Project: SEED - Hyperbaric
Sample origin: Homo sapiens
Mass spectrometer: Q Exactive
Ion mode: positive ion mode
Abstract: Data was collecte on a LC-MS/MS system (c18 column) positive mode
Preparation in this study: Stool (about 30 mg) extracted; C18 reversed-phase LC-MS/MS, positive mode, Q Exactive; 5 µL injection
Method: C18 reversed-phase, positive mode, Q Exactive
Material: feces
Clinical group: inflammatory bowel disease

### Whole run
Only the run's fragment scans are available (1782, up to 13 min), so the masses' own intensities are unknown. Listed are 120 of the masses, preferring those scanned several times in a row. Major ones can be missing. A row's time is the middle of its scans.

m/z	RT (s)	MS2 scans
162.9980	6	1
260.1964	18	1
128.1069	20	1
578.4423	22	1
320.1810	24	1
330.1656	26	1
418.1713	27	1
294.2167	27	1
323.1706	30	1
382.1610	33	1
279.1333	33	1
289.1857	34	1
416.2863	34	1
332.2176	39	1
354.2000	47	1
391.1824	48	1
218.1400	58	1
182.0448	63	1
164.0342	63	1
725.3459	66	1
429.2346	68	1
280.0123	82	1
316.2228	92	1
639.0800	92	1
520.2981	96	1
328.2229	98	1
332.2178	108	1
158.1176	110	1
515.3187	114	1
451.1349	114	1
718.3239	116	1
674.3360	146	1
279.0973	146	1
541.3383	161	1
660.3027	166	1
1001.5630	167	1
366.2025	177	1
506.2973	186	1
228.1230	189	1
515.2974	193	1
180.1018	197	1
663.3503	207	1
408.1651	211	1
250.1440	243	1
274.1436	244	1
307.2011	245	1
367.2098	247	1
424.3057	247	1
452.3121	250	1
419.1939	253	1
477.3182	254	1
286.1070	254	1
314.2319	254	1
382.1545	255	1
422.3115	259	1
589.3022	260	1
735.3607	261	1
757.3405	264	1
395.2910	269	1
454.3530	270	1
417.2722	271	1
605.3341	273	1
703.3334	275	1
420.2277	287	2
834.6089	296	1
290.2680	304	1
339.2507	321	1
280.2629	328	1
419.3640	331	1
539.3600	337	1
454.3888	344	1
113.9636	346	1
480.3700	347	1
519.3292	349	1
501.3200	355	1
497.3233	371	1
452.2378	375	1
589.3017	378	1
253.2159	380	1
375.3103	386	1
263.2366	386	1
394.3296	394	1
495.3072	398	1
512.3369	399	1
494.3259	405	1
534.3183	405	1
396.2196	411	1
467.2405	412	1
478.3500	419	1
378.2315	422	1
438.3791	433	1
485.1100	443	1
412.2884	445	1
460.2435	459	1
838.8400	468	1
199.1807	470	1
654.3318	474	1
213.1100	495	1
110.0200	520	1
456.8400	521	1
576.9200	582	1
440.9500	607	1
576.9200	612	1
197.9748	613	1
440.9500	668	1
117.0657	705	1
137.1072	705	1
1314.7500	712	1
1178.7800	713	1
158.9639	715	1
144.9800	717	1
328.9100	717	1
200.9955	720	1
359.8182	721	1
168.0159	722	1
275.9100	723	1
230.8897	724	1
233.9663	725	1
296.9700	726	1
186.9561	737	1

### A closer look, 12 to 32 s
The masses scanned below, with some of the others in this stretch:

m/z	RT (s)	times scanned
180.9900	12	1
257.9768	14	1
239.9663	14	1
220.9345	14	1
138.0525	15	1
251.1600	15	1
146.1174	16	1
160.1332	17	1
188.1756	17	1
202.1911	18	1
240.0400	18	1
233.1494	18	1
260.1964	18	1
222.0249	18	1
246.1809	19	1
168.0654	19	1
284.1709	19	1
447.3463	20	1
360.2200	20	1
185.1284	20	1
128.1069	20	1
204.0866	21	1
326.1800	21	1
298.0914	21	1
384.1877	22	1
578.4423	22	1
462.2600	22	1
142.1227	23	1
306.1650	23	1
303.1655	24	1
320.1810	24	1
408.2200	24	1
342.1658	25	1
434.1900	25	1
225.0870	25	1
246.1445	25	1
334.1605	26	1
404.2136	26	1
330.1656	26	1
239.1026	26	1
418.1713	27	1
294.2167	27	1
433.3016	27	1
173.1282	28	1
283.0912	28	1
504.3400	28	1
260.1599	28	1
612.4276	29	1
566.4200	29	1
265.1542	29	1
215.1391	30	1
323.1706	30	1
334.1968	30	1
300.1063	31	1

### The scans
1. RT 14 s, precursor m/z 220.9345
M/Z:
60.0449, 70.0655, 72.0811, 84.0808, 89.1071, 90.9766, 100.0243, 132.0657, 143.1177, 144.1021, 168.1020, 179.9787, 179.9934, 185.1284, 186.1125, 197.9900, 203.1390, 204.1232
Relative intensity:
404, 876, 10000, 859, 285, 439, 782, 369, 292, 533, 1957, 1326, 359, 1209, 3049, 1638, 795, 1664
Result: Formula: undetermined. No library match.

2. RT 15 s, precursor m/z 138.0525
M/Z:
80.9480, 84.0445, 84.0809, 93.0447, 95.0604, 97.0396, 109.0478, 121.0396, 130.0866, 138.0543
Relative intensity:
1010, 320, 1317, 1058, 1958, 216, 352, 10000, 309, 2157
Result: The ion is C5H9NNaO2+. May be an in-source fragment. Much of the strong signal is not assigned to this ion.

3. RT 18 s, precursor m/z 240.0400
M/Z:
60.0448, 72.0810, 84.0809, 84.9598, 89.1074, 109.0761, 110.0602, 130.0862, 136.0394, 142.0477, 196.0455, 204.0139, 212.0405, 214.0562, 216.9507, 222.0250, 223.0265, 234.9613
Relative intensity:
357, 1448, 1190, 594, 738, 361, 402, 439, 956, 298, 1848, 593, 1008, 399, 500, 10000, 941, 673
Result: Formula: undetermined. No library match.

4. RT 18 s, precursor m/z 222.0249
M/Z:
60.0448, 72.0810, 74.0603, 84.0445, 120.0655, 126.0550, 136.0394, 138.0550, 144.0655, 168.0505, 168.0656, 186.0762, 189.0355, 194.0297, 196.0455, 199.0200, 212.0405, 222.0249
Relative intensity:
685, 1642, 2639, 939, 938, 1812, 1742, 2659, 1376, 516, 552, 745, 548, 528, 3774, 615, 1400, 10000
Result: Mass differences fit CO to 194.0297. By mass alone: 60.0448 C2H6NO+. Formula: undetermined. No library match.

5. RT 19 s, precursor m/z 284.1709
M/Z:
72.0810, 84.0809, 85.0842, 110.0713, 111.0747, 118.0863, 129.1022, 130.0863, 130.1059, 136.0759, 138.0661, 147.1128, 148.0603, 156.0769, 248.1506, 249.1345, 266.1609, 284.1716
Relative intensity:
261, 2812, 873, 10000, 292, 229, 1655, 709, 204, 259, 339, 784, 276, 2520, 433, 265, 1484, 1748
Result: [M+H]+ of C12H21N5O3; a weak lead is Histidinyl-Lysine, NCCCCC(NC(=O)C(N)Cc1c[nH]cn1)C(=O)O or something close to it. Class: Carboxylic acids and derivatives.
Assigned peaks:
- 84.0809 = C5H10N+
- 110.0713 = C5H8N3+
- 129.1022 = C6H13N2O+
- 130.0863 = C6H12NO2+
- 147.1128 = C6H15N2O2+
- 156.0769 = C6H10N3O2+
- 248.1506 = C12H18N5O+
- 266.1609 = C12H20N5O2+
- 284.1716 = C12H22N5O3+ precursor

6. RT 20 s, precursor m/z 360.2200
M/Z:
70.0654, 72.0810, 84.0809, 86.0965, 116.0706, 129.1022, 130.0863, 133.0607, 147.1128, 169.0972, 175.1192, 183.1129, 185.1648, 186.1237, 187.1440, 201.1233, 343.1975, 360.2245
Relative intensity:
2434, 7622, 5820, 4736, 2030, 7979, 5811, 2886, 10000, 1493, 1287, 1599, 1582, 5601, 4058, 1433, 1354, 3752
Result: By mass alone: 147.1128 C6H15N2O2+, 130.0863 C6H12NO2+, 129.1022 C6H13N2O+, 116.0706 C5H10NO2+, 86.0965 C5H12N+, 84.0809 C5H10N+, 72.0810 C4H10N+, 70.0654 C4H8N+. Commonly read as 86.0965 (leucine or isoleucine immonium), 84.0809 (lysine or pipecolate immonium), 70.0654 (proline immonium), though other structures fit. Formula: undetermined. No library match.

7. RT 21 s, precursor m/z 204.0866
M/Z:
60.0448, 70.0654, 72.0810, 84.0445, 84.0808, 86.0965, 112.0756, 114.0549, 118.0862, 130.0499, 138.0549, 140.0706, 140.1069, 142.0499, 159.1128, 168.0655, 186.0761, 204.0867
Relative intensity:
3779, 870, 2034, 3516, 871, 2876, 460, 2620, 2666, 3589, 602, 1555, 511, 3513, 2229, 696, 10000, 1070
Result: Ion C8H14NO5+, likely [M+H]+ of C8H13NO5; structure open. Class: Carboxylic acids and derivatives.
Assigned peaks:
- 60.0448 = C2H6NO+
- 70.0654 = C4H8N+
- 72.0810 = C4H10N+
- 84.0445 = C4H6NO+
- 84.0808 = C5H10N+
- 86.0965 = C5H12N+
- 112.0756 = C6H10NO+
- 114.0549 = C5H8NO2+
- 118.0862 = C5H12NO2+
- 130.0499 = C5H8NO3+
- 138.0549 = C7H8NO2+
- 140.0706 = C7H10NO2+
- 142.0499 = C6H8NO3+
- 168.0655 = C8H10NO3+
- 186.0761 = C8H12NO4+
- 204.0867 = C8H14NO5+ precursor

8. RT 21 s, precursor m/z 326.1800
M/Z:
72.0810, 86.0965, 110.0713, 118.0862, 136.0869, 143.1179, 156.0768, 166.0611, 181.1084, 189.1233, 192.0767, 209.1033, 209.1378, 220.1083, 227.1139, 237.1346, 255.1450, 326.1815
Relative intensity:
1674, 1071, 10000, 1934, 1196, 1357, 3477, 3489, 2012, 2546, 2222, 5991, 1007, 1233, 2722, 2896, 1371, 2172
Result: [M+H]+ of C14H23N5O4; a weak lead is CC(NC(=O)C(Cc1cnc[nH]1)NC(=O)C(N)C(C)C)C(=O)O or something close to it.
Assigned peaks:
- 72.0810 = C4H10N+
- 86.0965 = C5H12N+
- 110.0713 = C5H8N3+
- 118.0862 = C5H12NO2+
- 136.0869 = C7H10N3+
- 143.1179 = C7H15N2O+
- 156.0768 = C6H10N3O2+
- 166.0611 = C7H8N3O2+
- 181.1084 = C8H13N4O+
- 189.1233 = C8H17N2O3+
- 192.0767 = C9H10N3O2+
- 209.1033 = C9H13N4O2+
- 220.1083 = C11H14N3O2+
- 227.1139 = C9H15N4O3+
- 237.1346 = C11H17N4O2+
- 255.1450 = C11H19N4O3+
- 326.1815 = C14H24N5O4+ precursor

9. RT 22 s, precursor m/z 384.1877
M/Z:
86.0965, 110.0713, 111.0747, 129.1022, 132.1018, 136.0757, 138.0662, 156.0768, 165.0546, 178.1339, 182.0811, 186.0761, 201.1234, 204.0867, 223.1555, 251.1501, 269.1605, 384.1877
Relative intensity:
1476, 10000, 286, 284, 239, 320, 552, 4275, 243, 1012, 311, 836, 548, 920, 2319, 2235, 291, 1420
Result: [M+H]+ of C16H25N5O6; a weak lead is CC(C)CC(NC(=O)C(N)Cc1cnc[nH]1)C(=O)NC(CC(=O)O)C(=O)O or something close to it. Class: Polypeptides.
Possible structures for C16H25N5O6 [M+H]+ (probability):
- CC(C)CC(NC(=O)C(N)Cc1cnc[nH]1)C(=O)NC(CC(=O)O)C(=O)O 0.11
- CCC(C)C(NC(=O)C(N)Cc1cnc[nH]1)C(=O)NC(CC(=O)O)C(=O)O 0.06
- something else 0.83
Assigned peaks:
- 86.0965 = C5H12N+
- 110.0713 = C5H8N3+
- 138.0662 = C6H8N3O+
- 156.0768 = C6H10N3O2+
- 178.1339 = C10H16N3+
- 186.0761 = C8H12NO4+
- 201.1234 = C9H17N2O3+
- 204.0867 = C8H14NO5+
- 223.1555 = C11H19N4O+
- 384.1877 = C16H26N5O6+ precursor

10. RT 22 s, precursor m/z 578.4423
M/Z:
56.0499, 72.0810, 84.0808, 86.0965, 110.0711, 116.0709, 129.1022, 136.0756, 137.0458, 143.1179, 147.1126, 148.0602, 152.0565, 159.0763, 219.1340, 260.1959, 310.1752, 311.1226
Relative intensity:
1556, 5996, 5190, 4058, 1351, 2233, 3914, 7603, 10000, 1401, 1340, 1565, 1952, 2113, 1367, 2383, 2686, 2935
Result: By mass alone: 159.0763 C6H11N2O3+, 147.1126 C6H15N2O2+, 143.1179 C7H15N2O+, 137.0458 C5H5N4O+, 116.0709 C5H10NO2+, 110.0711 C5H8N3+, 86.0965 C5H12N+, 84.0808 C5H10N+, 72.0810 C4H10N+, 56.0499 C3H6N+. Commonly read as 86.0965 (leucine or isoleucine immonium), 84.0808 (lysine or pipecolate immonium), though other structures fit. Formula: undetermined. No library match.

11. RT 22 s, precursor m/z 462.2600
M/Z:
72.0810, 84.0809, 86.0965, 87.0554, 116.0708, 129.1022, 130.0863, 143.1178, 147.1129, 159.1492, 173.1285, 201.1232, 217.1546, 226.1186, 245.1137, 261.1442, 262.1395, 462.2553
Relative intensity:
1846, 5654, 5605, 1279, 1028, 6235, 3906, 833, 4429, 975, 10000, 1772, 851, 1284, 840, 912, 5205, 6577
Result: By mass alone: 159.1492 C8H19N2O+, 147.1129 C6H15N2O2+, 130.0863 C6H12NO2+, 129.1022 C6H13N2O+, 116.0708 C5H10NO2+, 87.0554 C3H7N2O+, 86.0965 C5H12N+, 84.0809 C5H10N+, 72.0810 C4H10N+. Commonly read as 86.0965 (leucine or isoleucine immonium), 84.0809 (lysine or pipecolate immonium), though other structures fit. Formula candidates: C24H36N3O6+ 0.32. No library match.

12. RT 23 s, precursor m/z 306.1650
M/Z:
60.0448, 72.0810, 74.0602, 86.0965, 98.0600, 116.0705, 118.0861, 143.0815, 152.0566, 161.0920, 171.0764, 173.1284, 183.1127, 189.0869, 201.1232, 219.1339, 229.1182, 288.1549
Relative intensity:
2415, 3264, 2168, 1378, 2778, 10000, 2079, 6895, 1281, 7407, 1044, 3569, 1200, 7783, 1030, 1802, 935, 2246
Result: [M+H]+ of C12H23N3O6; a weak lead is Ser-Thr-Val, CC(C)C(NC(=O)C(NC(=O)C(N)CO)C(C)O)C(=O)O or something close to it.
Possible structures for C12H23N3O6 [M+H]+ (probability):
- Ser-Thr-Val, CC(C)C(NC(=O)C(NC(=O)C(N)CO)C(C)O)C(=O)O 0.36
- something else 0.64
Assigned peaks:
- 60.0448 = C2H6NO+
- 72.0810 = C4H10N+
- 74.0602 = C3H8NO+
- 86.0965 = C5H12N+
- 98.0600 = C5H8NO+
- 116.0705 = C5H10NO2+
- 118.0861 = C5H12NO2+
- 143.0815 = C6H11N2O2+
- 161.0920 = C6H13N2O3+
- 171.0764 = C7H11N2O3+
- 173.1284 = C8H17N2O2+
- 183.1127 = C9H15N2O2+
- 189.0869 = C7H13N2O4+
- 201.1232 = C9H17N2O3+
- 219.1339 = C9H19N2O4+
- 229.1182 = C10H17N2O4+
- 288.1549 = C12H22N3O5+

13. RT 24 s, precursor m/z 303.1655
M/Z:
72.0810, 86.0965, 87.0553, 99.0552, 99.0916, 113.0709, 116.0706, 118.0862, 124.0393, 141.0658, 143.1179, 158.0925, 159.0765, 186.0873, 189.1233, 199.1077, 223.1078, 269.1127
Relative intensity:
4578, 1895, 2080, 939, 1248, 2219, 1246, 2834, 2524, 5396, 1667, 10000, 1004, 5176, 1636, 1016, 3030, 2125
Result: [M+H]+ of C12H22N4O5; a weak lead is Asn-Ala-Val, CC(NC(=O)C(N)CC(N)=O)C(=O)NC(C(=O)O)C(C)C or something close to it.
Assigned peaks:
- 72.0810 = C4H10N+
- 86.0965 = C5H12N+
- 87.0553 = C3H7N2O+
- 99.0552 = C4H7N2O+
- 99.0916 = C5H11N2+
- 113.0709 = C5H9N2O+
- 116.0706 = C5H10NO2+
- 118.0862 = C5H12NO2+
- 124.0393 = C6H6NO2+
- 141.0658 = C6H9N2O2+
- 143.1179 = C7H15N2O+
- 158.0925 = C6H12N3O2+
- 159.0765 = C6H11N2O3+
- 186.0873 = C7H12N3O3+
- 189.1233 = C8H17N2O3+
- 199.1077 = C9H15N2O3+
- 223.1078 = C11H15N2O3+

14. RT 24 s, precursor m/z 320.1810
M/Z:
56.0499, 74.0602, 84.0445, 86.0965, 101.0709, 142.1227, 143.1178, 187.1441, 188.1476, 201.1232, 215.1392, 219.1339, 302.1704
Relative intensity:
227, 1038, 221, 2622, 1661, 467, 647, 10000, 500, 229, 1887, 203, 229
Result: Ion C13H26N3O6+, likely [M+H]+ of C13H25N3O6; structure open. Class: Polypeptides.
Possible structures for C13H25N3O6 [M+H]+ (probability):
- Thr-Leu-Ser, CC(C)CC(NC(=O)C(N)C(C)O)C(=O)NC(CO)C(=O)O 0.06
- Thr-Ile-Ser, CCC(C)C(NC(=O)C(N)C(C)O)C(=O)NC(CO)C(=O)O 0.04
- something else 0.90
Assigned peaks:
- 74.0602 = C3H8NO+
- 86.0965 = C5H12N+
- 101.0709 = C4H9N2O+
- 142.1227 = C8H16NO+
- 143.1178 = C7H15N2O+
- 187.1441 = C9H19N2O2+
- 215.1392 = C10H19N2O3+

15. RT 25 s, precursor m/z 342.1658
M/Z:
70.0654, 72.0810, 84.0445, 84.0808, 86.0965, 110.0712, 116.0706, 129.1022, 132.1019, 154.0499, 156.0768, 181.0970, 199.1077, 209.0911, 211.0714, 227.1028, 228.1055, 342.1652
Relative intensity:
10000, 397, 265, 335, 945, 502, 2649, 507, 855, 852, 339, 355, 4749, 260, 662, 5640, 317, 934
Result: [M+H]+ of C15H23N3O6; probably Pro-Glu-Pro, O=C(O)CCC(NC(=O)C1CCCN1)C(=O)N1CCCC1C(=O)O or a near isomer.
Assigned peaks:
- 70.0654 = C4H8N+
- 86.0965 = C5H12N+
- 110.0712 = C5H8N3+
- 116.0706 = C5H10NO2+
- 129.1022 = C6H13N2O+
- 132.1019 = C6H14NO2+
- 154.0499 = C7H8NO3+
- 199.1077 = C9H15N2O3+
- 211.0714 = C9H11N2O4+
- 227.1028 = C10H15N2O4+
- 342.1652 = C15H24N3O6+ precursor

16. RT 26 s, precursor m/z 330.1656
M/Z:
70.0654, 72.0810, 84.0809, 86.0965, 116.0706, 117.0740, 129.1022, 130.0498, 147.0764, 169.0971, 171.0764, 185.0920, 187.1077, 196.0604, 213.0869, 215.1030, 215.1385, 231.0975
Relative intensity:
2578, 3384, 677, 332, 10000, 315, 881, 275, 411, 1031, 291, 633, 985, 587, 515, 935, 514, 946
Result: [M+H]+ of C14H23N3O6; probably Val-Asp-Pro, CC(C)C(N)C(=O)NC(CC(=O)O)C(=O)N1CCCC1C(=O)O or a near isomer. Class: Carboxylic acids and derivatives.
Assigned peaks:
- 70.0654 = C4H8N+
- 72.0810 = C4H10N+
- 84.0809 = C5H10N+
- 116.0706 = C5H10NO2+
- 129.1022 = C6H13N2O+
- 147.0764 = C5H11N2O3+
- 169.0971 = C8H13N2O2+
- 185.0920 = C8H13N2O3+
- 187.1077 = C8H15N2O3+
- 196.0604 = C9H10NO4+
- 213.0869 = C9H13N2O4+
- 215.1030 = C9H15N2O4+
- 215.1385 = C10H19N2O3+
- 231.0975 = C9H15N2O5+

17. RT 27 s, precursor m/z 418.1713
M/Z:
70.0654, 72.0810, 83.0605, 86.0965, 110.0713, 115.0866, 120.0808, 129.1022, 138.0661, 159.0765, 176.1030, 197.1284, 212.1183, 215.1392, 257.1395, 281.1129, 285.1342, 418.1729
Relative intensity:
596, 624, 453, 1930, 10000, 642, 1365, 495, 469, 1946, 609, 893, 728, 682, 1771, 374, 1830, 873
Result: [M+H]+ of C19H23N5O6; a weak lead is NC(Cc1cnc[nH]1)C(=O)NC(Cc1ccccc1)C(=O)NC(CC(=O)O)C(=O)O or something close to it. Class: Polypeptides.
Assigned peaks:
- 70.0654 = C4H8N+
- 72.0810 = C4H10N+
- 83.0605 = C4H7N2+
- 86.0965 = C5H12N+
- 110.0713 = C5H8N3+
- 115.0866 = C5H11N2O+
- 120.0808 = C8H10N+
- 129.1022 = C6H13N2O+
- 138.0661 = C6H8N3O+
- 159.0765 = C6H11N2O3+
- 176.1030 = C6H14N3O3+
- 197.1284 = C10H17N2O2+
- 212.1183 = C13H14N3+
- 215.1392 = C10H19N2O3+
- 418.1729 = C19H24N5O6+ precursor

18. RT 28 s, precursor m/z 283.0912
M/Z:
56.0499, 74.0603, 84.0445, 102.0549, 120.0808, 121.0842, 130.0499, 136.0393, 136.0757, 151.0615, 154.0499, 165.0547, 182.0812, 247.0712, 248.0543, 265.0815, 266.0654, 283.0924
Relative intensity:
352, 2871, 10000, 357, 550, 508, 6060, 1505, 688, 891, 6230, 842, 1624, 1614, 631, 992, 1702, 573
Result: Ion C12H15N2O6+, likely [M+H]+ of C12H14N2O6; structure open. Class: Carboxylic acids and derivatives.
Possible structures for C12H14N2O6 [M+H]+ (probability):
- NC(CCC(=O)Nc1ccc(O)c(C(=O)O)c1)C(=O)O 0.06
- NC(CCC(=O)Nc1cc(C(=O)O)ccc1O)C(=O)O (in silico) 0.04
- something else 0.90
Assigned peaks:
- 74.0603 = C3H8NO+
- 84.0445 = C4H6NO+
- 120.0808 = C8H10N+
- 130.0499 = C5H8NO3+
- 136.0393 = C7H6NO2+
- 136.0757 = C8H10NO+
- 154.0499 = C7H8NO3+
- 165.0547 = C9H9O3+
- 182.0812 = C9H12NO3+
- 247.0712 = C12H11N2O4+
- 248.0543 = C12H10NO5+
- 265.0815 = C12H13N2O5+
- 266.0654 = C12H12NO6+
- 283.0924 = C12H15N2O6+ precursor

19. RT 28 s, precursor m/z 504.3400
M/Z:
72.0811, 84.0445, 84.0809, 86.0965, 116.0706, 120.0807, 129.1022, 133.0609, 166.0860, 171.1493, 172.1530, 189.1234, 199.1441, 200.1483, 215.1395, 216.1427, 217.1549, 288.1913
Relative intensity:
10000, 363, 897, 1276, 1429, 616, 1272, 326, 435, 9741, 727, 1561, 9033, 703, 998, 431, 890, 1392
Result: By mass alone: 129.1022 C6H13N2O+, 120.0807 C8H10N+, 116.0706 C5H10NO2+, 86.0965 C5H12N+, 84.0809 C5H10N+, 72.0811 C4H10N+. Formula: undetermined. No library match.

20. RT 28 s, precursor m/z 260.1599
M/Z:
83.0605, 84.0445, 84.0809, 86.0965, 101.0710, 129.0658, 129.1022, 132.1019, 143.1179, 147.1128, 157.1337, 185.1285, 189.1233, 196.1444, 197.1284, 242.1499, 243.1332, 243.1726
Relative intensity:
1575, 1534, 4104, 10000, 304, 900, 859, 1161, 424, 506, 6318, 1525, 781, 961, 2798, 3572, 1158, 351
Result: Ion C11H22N3O4+, likely [M+H]+ of C11H21N3O4; structure open.
Assigned peaks:
- 83.0605 = C4H7N2+
- 84.0445 = C4H6NO+
- 84.0809 = C5H10N+
- 86.0965 = C5H12N+
- 129.0658 = C5H9N2O2+
- 129.1022 = C6H13N2O+
- 132.1019 = C6H14NO2+
- 143.1179 = C7H15N2O+
- 147.1128 = C6H15N2O2+
- 157.1337 = C8H17N2O+
- 185.1285 = C9H17N2O2+
- 189.1233 = C8H17N2O3+
- 196.1444 = C10H18N3O+
- 197.1284 = C10H17N2O2+
- 242.1499 = C11H20N3O3+
- 243.1332 = C11H19N2O4+

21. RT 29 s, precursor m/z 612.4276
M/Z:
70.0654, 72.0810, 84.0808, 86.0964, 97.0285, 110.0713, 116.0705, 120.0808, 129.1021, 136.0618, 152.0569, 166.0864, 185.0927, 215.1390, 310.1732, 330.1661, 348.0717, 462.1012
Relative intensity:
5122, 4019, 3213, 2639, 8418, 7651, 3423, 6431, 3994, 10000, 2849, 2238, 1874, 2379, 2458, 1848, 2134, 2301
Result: By mass alone: 136.0618 C5H6N5+, 120.0808 C8H10N+, 116.0705 C5H10NO2+, 110.0713 C5H8N3+, 97.0285 C5H5O2+, 86.0964 C5H12N+, 84.0808 C5H10N+, 72.0810 C4H10N+, 70.0654 C4H8N+. Commonly read as 136.0618 (protonated adenine), 120.0808 (phenylalanine immonium), 110.0713 (histidine immonium), though other structures fit. Formula: undetermined. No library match.

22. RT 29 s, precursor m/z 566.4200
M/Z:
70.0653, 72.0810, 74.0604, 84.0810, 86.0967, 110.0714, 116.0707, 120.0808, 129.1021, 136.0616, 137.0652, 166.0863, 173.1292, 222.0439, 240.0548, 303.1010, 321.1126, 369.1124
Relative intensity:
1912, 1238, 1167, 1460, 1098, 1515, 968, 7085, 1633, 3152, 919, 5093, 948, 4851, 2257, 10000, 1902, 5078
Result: By mass alone: 120.0808 C8H10N+, 116.0707 C5H10NO2+, 86.0967 C5H12N+, 84.0810 C5H10N+, 74.0604 C3H8NO+, 72.0810 C4H10N+, 70.0653 C4H8N+. Commonly read as 120.0808 (phenylalanine immonium), 70.0653 (proline immonium), though other structures fit. Formula: undetermined. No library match.

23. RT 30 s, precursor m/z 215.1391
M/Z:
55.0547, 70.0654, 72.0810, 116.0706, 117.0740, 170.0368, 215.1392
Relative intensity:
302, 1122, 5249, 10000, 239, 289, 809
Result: Level 2: Valylproline | C10H18N2O3 | [M+H]+ | CC(C)C(N)C(=O)N1CCCC1C(=O)O. (Organic acids and derivatives > Carboxylic acids and derivatives).
Assigned peaks:
- 55.0547 = C4H7+
- 70.0654 = C4H8N+ pyrrolinium (proline/pyrrolidine immonium)
- 72.0810 = C4H10N+ valine immonium
- 116.0706 = C5H10NO2+
- 215.1392 = C10H19N2O3+ precursor

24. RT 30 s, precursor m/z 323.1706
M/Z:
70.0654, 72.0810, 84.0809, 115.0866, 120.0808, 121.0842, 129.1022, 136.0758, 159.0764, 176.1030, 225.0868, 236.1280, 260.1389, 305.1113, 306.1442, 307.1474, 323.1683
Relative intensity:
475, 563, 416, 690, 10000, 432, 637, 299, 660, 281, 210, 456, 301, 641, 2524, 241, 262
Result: Ion C15H23N4O4+, likely [M+H]+ of C15H22N4O4; structure open. Class: Carboxylic acids and derivatives.
Possible structures for C15H22N4O4 [M+H]+ (probability):
- NC(=O)NCCCC(NC(=O)C(N)Cc1ccccc1)C(=O)O (in silico) 0.15
- something else 0.85
Assigned peaks:
- 70.0654 = C4H8N+
- 72.0810 = C4H10N+
- 84.0809 = C5H10N+
- 115.0866 = C5H11N2O+
- 120.0808 = C8H10N+
- 129.1022 = C6H13N2O+
- 159.0764 = C6H11N2O3+
- 236.1280 = C13H18NO3+
- 306.1442 = C15H20N3O4+
- 323.1683 = C15H23N4O4+ precursor

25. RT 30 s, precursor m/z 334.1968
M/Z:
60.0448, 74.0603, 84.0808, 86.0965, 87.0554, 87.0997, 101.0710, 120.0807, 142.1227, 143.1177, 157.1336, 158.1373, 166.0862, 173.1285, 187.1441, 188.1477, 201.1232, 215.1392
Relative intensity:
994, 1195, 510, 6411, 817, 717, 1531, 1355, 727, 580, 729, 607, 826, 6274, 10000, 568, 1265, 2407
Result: [M+H]+ of C14H27N3O6; a weak lead is Leu-Thr-Thr, CC(C)CC(N)C(=O)NC(C(=O)NC(C(=O)O)C(C)O)C(C)O or something close to it.
Possible structures for C14H27N3O6 [M+H]+ (probability):
- Leu-Thr-Thr, CC(C)CC(N)C(=O)NC(C(=O)NC(C(=O)O)C(C)O)C(C)O 0.28
- Ile-Thr-Thr, CCC(C)C(N)C(=O)NC(C(=O)NC(C(=O)O)C(C)O)C(C)O 0.08
- something else 0.64
Assigned peaks:
- 60.0448 = C2H6NO+
- 74.0603 = C3H8NO+
- 84.0808 = C5H10N+
- 86.0965 = C5H12N+
- 87.0554 = C3H7N2O+
- 101.0710 = C4H9N2O+
- 120.0807 = C8H10N+
- 142.1227 = C8H16NO+
- 143.1177 = C7H15N2O+
- 157.1336 = C8H17N2O+
- 166.0862 = C9H12NO2+
- 173.1285 = C8H17N2O2+
- 187.1441 = C9H19N2O2+
- 201.1232 = C9H17N2O3+
- 215.1392 = C10H19N2O3+

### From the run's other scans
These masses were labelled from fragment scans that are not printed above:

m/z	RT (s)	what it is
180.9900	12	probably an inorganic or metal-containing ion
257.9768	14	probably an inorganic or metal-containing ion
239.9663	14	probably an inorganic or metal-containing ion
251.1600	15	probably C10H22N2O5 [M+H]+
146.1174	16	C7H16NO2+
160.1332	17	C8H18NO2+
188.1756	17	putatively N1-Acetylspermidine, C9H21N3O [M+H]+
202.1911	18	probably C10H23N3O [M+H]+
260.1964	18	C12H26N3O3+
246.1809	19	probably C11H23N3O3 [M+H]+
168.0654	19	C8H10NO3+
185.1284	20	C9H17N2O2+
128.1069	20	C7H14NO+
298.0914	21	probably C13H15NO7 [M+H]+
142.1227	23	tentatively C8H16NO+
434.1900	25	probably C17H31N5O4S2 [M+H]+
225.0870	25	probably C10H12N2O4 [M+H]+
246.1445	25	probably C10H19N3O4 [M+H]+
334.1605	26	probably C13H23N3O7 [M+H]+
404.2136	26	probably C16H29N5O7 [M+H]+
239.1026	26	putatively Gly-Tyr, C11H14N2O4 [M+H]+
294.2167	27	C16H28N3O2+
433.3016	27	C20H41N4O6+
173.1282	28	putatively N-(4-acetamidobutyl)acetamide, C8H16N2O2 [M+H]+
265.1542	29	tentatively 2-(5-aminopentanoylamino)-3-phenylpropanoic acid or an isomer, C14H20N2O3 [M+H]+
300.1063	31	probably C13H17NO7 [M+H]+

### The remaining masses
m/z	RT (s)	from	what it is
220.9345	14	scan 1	not assigned
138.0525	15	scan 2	probably C5H9NNaO2+ (the spectrum may be mixed)
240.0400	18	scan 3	not assigned
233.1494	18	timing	probably [M+H-H2O]+ of the molecule that gives 251.1600 (C10H22N2O5)
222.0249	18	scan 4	not assigned
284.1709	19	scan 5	tentatively Histidinyl-Lysine or an isomer, C12H21N5O3 [M+H]+
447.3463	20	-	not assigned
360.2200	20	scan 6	not assigned
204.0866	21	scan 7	probably C8H13NO5 [M+H]+
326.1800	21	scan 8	tentatively CC(NC(=O)C(Cc1cnc[nH]1)NC(=O)C(N)C(C)C)C(=O)O or an isomer, C14H23N5O4 [M+H]+
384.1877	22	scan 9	tentatively CC(C)CC(NC(=O)C(N)Cc1cnc[nH]1)C(=O)NC(CC(=O)O)C(=O)O or an isomer, C16H25N5O6 [M+H]+
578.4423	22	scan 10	not assigned
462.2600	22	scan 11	not assigned
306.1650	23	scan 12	tentatively Ser-Thr-Val or an isomer, C12H23N3O6 [M+H]+
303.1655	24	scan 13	tentatively Asn-Ala-Val or an isomer, C12H22N4O5 [M+H]+
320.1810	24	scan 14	probably C13H25N3O6 [M+H]+
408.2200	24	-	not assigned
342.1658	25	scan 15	likely Pro-Glu-Pro or an isomer, C15H23N3O6 [M+H]+
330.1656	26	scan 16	likely Val-Asp-Pro or an isomer, C14H23N3O6 [M+H]+
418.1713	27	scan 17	tentatively NC(Cc1cnc[nH]1)C(=O)NC(Cc1ccccc1)C(=O)NC(CC(=O)O)C(=O)O or an isomer, C19H23N5O6 [M+H]+
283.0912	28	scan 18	probably C12H14N2O6 [M+H]+
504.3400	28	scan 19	not assigned
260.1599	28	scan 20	probably C11H21N3O4 [M+H]+
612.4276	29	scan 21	not assigned
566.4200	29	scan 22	not assigned
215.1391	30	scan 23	putatively Valylproline, C10H18N2O3 [M+H]+
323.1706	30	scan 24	probably C15H22N4O4 [M+H]+
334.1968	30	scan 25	tentatively Leu-Thr-Thr or an isomer, C14H27N3O6 [M+H]+

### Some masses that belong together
- At 15 s, 2 masses probably come from one molecule, C10H22N2O5: 251.1600 [M+H]+ and 233.1494 [M+H-H2O]+.